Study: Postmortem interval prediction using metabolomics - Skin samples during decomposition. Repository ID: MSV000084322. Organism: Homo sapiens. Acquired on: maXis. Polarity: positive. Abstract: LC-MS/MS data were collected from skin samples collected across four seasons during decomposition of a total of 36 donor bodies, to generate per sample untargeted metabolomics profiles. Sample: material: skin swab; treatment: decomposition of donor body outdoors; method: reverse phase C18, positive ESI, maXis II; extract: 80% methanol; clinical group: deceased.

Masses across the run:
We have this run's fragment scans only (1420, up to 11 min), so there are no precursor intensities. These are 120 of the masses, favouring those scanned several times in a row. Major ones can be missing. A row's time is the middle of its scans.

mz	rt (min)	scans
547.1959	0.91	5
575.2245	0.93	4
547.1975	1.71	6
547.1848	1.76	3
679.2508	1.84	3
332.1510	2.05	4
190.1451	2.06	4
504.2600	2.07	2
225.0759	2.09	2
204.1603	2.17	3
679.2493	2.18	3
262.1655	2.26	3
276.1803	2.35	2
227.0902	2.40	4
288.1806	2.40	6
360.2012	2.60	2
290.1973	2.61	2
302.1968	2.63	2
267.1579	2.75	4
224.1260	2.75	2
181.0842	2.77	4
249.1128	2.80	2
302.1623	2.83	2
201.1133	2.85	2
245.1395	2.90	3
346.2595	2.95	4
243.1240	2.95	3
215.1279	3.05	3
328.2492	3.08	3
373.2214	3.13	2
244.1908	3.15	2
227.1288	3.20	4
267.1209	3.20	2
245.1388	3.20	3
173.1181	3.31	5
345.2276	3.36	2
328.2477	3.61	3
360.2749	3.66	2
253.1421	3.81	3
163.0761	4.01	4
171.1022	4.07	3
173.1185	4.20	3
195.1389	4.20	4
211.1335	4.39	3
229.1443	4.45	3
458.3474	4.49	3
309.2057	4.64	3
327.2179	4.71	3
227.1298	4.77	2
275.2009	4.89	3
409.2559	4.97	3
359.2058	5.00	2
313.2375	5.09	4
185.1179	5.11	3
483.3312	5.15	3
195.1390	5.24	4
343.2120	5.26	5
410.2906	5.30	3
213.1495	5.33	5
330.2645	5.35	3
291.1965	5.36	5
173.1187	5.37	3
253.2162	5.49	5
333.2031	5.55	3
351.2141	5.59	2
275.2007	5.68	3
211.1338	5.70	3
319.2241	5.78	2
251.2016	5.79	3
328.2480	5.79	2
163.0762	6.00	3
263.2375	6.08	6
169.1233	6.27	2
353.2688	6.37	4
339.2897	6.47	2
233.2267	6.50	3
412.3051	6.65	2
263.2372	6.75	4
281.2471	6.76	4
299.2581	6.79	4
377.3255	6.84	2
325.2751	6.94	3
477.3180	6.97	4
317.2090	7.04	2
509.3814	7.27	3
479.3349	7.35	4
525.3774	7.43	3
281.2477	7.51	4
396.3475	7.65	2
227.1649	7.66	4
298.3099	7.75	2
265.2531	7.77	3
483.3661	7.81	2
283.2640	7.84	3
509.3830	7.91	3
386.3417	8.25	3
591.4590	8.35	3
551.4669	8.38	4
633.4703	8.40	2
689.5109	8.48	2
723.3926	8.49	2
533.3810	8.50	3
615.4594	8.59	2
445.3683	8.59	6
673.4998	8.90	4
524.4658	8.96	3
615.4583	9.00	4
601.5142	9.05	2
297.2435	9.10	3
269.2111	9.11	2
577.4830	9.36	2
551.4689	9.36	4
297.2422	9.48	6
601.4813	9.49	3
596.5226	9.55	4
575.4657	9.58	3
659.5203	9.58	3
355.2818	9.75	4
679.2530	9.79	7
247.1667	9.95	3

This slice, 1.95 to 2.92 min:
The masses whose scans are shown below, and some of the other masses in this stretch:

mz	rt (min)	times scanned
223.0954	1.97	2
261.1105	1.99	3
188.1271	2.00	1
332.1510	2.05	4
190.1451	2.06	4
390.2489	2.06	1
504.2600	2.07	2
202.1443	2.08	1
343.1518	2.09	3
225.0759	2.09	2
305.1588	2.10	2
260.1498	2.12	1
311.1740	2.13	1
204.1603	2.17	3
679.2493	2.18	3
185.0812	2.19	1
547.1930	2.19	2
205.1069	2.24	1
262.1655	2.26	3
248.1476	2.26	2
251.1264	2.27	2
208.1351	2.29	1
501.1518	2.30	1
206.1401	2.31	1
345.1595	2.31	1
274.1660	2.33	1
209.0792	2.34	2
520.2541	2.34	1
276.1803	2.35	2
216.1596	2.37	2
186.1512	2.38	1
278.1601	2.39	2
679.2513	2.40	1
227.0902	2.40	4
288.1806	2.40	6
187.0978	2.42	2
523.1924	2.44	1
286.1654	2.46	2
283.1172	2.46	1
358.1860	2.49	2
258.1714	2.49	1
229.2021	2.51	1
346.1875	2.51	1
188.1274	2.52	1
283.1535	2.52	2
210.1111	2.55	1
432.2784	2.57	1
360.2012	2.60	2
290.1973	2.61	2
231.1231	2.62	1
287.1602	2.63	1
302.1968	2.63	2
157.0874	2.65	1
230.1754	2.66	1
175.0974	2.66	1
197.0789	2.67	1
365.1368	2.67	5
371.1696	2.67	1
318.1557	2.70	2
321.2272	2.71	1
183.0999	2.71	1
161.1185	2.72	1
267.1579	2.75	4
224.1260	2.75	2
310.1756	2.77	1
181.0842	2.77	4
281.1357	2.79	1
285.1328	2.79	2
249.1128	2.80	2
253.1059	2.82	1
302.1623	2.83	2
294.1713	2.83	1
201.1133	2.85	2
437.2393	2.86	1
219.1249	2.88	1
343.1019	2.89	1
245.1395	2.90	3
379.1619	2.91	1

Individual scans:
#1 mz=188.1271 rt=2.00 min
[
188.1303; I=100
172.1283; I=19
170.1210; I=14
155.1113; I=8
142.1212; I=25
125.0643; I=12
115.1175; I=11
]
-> C9H18NO3+; most likely C9H17NO3 as [M+H]+. No structure assigned.

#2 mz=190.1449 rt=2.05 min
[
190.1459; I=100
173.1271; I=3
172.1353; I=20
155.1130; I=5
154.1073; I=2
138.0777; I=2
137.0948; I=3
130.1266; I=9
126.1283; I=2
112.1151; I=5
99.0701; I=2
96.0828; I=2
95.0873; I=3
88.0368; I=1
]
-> The ion is C9H20NO3+. A better scan would help confirm this.

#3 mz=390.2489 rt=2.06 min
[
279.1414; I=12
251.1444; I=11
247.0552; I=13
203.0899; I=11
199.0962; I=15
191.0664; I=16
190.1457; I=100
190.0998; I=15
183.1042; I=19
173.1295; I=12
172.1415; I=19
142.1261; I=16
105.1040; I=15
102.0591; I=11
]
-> By mass alone: 105.1040 C4H13N2O+.

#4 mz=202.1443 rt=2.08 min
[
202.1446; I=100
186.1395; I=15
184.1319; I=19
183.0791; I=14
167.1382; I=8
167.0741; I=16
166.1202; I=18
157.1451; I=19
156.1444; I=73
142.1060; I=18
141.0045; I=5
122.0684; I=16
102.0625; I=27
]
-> The ion is C10H20NO3+. A better scan would help confirm this.

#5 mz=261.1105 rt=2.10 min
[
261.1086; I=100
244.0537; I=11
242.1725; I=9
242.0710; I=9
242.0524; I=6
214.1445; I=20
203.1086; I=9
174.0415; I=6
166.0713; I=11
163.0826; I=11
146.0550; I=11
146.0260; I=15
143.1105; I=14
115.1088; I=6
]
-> Ion formula probably C13H18NaO4+. This ion alone may not settle the call.

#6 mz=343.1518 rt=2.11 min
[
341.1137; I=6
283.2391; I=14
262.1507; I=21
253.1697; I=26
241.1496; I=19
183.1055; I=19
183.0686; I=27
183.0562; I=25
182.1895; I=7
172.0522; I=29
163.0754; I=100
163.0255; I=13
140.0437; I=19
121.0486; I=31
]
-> The ion is C20H23O5+. A better scan would help confirm this.

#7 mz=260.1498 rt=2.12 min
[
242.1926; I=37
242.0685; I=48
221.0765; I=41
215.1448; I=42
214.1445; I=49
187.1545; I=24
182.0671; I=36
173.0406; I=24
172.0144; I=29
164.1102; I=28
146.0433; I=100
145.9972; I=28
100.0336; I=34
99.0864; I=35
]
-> The ion is C12H22NO5+. A better scan would help confirm this.

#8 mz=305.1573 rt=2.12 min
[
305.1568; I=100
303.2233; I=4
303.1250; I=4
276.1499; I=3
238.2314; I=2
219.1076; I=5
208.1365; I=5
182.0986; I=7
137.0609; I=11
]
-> The ion is C12H26NaO7+. This ion alone may not settle the call.

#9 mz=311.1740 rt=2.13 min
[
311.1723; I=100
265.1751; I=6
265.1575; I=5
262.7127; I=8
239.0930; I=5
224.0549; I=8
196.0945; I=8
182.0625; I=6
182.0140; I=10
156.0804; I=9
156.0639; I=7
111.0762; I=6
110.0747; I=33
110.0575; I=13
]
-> Ion formula probably C14H23N4O4+. A better scan would help confirm this.

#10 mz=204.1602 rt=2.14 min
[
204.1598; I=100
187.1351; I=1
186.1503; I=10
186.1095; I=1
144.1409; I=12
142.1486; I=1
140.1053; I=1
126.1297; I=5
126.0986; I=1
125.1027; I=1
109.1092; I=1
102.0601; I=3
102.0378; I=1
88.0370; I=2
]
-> The ion is C10H22NO3+. A better scan would help confirm this.

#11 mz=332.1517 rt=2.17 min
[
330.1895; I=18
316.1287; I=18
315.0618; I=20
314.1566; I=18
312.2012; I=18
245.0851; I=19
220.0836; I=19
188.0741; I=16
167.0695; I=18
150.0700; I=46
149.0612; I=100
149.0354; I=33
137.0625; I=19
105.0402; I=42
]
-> Ion formula probably C18H22NO5+. A better scan would help confirm this. Some main peaks are unassigned, so the spectrum may be mixed.

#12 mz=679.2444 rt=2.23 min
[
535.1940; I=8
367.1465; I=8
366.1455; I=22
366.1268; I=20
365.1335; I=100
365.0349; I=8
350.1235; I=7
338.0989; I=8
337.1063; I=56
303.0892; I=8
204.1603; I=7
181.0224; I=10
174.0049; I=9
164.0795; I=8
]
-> Ion formula probably C35H35N8O5S+. (p = 0.57).
Peaks:
  204.1603 C10H22NO3+
Candidates for C35H34N8O5S [M+H]+, with the chance of each:
  [C-]#[N+]C(=Cc1cc2c(s1)-c1ccc(N(C)CCOC(=O)NCc3ccc(COc4nc(N)nc5nc[nH]c45)cc3)cc1C2(C)C)C(=O)OC (0.20)
  COC(=O)C(C#N)=Cc1cc2c(s1)-c1ccc(N(C)CCOC(=O)NCc3ccc(COc4nc(N)nc5nc[nH]c45)cc3)cc1C2(C)C (0.05)
  other (0.75)

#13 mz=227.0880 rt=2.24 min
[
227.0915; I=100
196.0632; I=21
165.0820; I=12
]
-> Ion formula probably C11H15O5+. A better scan would help confirm this.

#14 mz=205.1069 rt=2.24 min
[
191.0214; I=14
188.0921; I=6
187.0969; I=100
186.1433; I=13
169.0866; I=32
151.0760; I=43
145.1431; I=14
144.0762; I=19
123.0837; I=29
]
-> The ion is C9H17O5+. This ion alone may not settle the call. (p = 0.91).
Peaks:
  151.0760 C9H11O2+ (loss of 3 H2O)
  169.0866 C9H13O3+ (loss of 2 H2O)
  187.0969 C9H15O4+ (loss of H2O)

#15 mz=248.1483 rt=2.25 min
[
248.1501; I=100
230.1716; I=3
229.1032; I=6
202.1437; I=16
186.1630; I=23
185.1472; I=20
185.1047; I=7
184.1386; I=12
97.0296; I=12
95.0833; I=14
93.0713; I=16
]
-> Losses from the precursor: CH2O2 to 202.1437. By mass alone: 93.0713 C7H9+.

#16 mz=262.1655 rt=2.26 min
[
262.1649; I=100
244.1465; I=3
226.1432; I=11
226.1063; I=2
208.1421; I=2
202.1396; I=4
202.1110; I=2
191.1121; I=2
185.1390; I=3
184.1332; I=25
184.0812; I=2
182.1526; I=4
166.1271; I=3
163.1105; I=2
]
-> C12H24NO5+; most likely C12H23NO5 as [M+H]+. No structure assigned. A better scan would help confirm this. (p = 0.85).
Peaks:
  163.1105 C11H15O+
  182.1526 C11H20NO+ (loss of CH4O4)
  184.1332 C10H18NO2+ (loss of C2H6O3)
  226.1432 C12H20NO3+ (loss of 2 H2O)
  262.1649 C12H24NO5+ (precursor)

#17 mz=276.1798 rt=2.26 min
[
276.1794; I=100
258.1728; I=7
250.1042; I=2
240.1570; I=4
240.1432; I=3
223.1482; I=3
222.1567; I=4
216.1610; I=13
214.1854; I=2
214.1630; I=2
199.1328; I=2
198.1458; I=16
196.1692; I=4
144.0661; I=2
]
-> C13H26NO5+; most likely C13H25NO5 as [M+H]+. No structure assigned. A better scan would help confirm this. (p = 0.87).
Peaks:
  144.0661 C6H10NO3+ (loss of C7H16O2)
  196.1692 C12H22NO+ (loss of CH4O4)
  199.1328 C11H19O3+ (loss of C2H7NO2)
  216.1610 C11H22NO3+ (loss of C2H4O2)
  240.1570 C13H22NO3+ (loss of 2 H2O)
  258.1728 C13H24NO4+ (loss of H2O)
  276.1794 C13H26NO5+ (precursor)

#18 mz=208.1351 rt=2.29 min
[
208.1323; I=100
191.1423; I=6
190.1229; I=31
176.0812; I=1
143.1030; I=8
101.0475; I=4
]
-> Ion formula probably C12H18NO2+. A better scan would help confirm this. (p = 0.87).
Peaks:
  190.1229 C12H16NO+ (loss of H2O)
  208.1323 C12H18NO2+ (precursor)

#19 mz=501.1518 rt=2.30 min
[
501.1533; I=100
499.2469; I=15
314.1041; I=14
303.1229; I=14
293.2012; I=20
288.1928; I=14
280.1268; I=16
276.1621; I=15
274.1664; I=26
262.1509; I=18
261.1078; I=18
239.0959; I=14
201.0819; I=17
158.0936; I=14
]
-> Ion formula probably C20H30NaO13+. This ion alone may not settle the call. (p = 0.71).
Peaks:
  261.1078 C13H18NaO4+
  501.1533 C20H30NaO13+ (precursor)

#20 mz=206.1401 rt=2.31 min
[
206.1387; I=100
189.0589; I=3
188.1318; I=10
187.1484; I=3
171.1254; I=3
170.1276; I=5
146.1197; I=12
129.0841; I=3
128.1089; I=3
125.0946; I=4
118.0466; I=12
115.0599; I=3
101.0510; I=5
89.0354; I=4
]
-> The ion is C9H20NO4+. A better scan would help confirm this.

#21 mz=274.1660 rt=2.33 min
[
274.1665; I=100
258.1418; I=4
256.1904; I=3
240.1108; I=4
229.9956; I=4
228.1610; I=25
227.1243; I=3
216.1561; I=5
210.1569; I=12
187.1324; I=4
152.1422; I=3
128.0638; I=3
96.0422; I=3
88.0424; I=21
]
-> Ion formula probably C13H24NO5+. A better scan would help confirm this.

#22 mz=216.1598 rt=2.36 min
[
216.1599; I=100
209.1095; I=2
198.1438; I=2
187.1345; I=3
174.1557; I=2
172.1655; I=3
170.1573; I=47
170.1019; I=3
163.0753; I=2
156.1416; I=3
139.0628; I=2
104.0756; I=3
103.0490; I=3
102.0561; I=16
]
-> Ion formula probably C11H22NO3+.

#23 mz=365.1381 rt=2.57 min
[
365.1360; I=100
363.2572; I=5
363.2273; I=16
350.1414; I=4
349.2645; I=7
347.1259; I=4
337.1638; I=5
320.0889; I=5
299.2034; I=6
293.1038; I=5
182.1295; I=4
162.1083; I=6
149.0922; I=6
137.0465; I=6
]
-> Ion formula probably C20H22NaO5+. This ion alone may not settle the call.

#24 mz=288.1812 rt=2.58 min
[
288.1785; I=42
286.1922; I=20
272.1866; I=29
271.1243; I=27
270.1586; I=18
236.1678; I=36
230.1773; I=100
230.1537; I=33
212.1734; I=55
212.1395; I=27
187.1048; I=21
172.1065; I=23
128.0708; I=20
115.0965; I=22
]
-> Ion formula probably C14H26NO5+. A better scan would help confirm this. Some main peaks are unassigned, so the spectrum may be mixed.

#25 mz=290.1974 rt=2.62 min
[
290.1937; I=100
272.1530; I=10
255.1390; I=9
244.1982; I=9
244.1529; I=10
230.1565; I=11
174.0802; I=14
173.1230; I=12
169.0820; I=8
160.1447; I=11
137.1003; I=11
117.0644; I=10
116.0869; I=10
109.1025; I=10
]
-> By mass alone: 160.1447 C7H18N3O+, 109.1025 C8H13+.

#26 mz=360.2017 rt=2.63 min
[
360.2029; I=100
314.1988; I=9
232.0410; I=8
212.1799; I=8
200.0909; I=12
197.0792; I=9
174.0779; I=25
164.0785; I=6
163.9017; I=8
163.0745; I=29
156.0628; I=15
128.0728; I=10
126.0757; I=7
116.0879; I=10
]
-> Losses from the precursor: CH2O2 to 314.1988.

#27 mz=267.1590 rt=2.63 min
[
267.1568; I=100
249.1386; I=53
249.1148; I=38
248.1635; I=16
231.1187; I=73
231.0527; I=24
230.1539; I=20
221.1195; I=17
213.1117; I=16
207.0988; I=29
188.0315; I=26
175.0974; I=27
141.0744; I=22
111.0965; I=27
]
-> The ion is C15H23O4+. A better scan would help confirm this. Some main peaks are unassigned, so the spectrum may be mixed.

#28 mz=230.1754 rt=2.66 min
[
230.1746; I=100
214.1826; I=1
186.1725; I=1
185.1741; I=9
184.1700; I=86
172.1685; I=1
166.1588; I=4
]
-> C12H24NO3+; most likely C12H23NO3 as [M+H]+. No structure assigned. (p = 0.99). Class: Carboxylic acids and derivatives.
Peaks:
  166.1588 C11H20N+ (loss of CH2O2 + H2O)
  184.1700 C11H22NO+ (loss of CH2O2)
  230.1746 C12H24NO3+ (precursor)

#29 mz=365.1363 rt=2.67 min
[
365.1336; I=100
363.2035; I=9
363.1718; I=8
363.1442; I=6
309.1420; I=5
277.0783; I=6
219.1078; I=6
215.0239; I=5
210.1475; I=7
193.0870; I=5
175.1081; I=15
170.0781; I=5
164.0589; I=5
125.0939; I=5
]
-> The ion is C20H22NaO5+. This ion alone may not settle the call.

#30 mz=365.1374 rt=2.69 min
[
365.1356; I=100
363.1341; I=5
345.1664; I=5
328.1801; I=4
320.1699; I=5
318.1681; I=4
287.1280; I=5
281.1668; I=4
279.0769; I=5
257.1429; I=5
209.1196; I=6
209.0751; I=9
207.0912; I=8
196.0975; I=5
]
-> Ion formula probably C20H22NaO5+. This ion alone may not settle the call.

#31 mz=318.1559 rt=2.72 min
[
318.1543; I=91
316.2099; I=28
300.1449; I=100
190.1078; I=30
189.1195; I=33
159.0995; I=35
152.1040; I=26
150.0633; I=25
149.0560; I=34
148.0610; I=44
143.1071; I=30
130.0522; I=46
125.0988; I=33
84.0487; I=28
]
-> Ion formula probably C14H24NO7+. A better scan would help confirm this.

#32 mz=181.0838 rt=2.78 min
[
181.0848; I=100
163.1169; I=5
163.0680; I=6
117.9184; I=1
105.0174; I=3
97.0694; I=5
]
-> Ion formula probably C8H14NaO3+. This ion alone may not settle the call.

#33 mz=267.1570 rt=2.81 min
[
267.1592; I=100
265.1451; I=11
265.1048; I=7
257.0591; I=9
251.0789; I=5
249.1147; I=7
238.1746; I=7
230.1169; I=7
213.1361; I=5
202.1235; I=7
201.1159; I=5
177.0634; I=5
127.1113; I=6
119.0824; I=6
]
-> The ion is C13H24NaO4+. A better scan would help confirm this.

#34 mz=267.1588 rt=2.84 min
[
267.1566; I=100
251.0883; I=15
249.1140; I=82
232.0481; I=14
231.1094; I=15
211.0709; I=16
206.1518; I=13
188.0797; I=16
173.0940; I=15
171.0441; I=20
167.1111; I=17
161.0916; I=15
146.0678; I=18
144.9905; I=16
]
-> Ion formula probably C15H23O4+. A better scan would help confirm this. Some main peaks are unassigned, so the spectrum may be mixed.

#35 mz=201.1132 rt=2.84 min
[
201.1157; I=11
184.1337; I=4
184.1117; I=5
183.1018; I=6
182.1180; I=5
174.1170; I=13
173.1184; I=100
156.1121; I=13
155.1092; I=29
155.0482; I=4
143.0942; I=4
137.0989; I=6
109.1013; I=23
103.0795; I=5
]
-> C10H17O4+; most likely C10H16O4 as [M+H]+. No structure assigned. A better scan would help confirm this. (p = 0.72).
Peaks:
  109.1013 C8H13+ (loss of C2H4O4)
  173.1184 C9H17O3+ (loss of CO)
  183.1018 C10H15O3+ (loss of H2O)

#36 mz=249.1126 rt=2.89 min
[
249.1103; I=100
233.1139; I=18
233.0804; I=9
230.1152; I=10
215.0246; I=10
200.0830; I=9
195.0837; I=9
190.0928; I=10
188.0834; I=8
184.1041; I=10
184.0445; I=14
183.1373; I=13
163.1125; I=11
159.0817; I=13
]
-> The ion is C14H17O4+. A better scan would help confirm this.

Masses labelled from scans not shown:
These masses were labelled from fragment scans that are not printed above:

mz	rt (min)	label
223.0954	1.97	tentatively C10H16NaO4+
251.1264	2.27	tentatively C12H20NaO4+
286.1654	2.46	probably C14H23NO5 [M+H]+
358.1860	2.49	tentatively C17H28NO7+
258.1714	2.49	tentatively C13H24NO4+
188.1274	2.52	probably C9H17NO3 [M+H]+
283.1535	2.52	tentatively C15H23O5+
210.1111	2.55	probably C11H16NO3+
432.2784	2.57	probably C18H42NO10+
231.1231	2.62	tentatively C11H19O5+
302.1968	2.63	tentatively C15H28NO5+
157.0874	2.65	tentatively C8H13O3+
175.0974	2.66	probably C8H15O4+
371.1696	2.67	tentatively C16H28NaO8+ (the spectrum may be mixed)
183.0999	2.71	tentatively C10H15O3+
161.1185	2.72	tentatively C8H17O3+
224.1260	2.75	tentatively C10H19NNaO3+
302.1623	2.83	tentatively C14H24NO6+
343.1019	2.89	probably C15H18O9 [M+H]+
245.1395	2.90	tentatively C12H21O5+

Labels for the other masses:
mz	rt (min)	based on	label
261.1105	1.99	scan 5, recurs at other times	tentatively C13H18NaO4+ (perhaps background, or a peak's tail)
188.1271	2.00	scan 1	probably C9H17NO3 [M+H]+
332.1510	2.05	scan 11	tentatively C18H22NO5+ (the spectrum may be mixed)
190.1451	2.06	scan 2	probably C9H20NO3+
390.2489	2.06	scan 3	unknown
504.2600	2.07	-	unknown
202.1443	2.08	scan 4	probably C10H20NO3+
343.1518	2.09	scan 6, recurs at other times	probably C20H23O5+ (perhaps background, or a peak's tail)
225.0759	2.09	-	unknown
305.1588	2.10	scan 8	probably C12H26NaO7+
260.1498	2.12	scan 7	probably C12H22NO5+
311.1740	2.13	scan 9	tentatively C14H23N4O4+
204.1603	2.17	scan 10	probably C10H22NO3+
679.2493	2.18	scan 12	tentatively C35H35N8O5S+
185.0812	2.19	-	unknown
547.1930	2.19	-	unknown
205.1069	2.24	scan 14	probably C9H17O5+
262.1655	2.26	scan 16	probably C12H23NO5 [M+H]+
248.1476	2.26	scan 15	unknown
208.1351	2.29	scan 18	tentatively C12H18NO2+
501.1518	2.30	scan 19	tentatively C20H30NaO13+
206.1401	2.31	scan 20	probably C9H20NO4+
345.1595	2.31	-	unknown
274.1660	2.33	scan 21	tentatively C13H24NO5+
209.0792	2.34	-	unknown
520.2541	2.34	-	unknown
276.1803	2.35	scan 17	probably C13H25NO5 [M+H]+
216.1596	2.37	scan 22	tentatively C11H22NO3+
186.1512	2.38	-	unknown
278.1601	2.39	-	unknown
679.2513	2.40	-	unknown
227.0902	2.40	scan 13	tentatively C11H15O5+
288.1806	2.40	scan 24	tentatively C14H26NO5+ (the spectrum may be mixed)
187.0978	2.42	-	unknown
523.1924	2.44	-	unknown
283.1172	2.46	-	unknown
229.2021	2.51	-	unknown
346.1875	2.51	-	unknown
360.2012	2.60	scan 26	unknown
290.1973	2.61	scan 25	unknown
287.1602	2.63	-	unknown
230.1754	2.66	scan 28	probably C12H23NO3 [M+H]+
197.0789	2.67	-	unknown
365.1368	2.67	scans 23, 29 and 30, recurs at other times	tentatively C20H22NaO5+ (perhaps background, or a peak's tail)
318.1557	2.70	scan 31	tentatively C14H24NO7+
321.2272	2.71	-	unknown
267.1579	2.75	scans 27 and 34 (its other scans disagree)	probably C15H23O4+ (the spectrum may be mixed)
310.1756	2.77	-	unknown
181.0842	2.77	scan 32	tentatively C8H14NaO3+
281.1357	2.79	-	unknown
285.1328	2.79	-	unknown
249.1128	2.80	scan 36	probably C14H17O4+
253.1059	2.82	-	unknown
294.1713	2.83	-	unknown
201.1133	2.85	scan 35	probably C10H16O4 [M+H]+
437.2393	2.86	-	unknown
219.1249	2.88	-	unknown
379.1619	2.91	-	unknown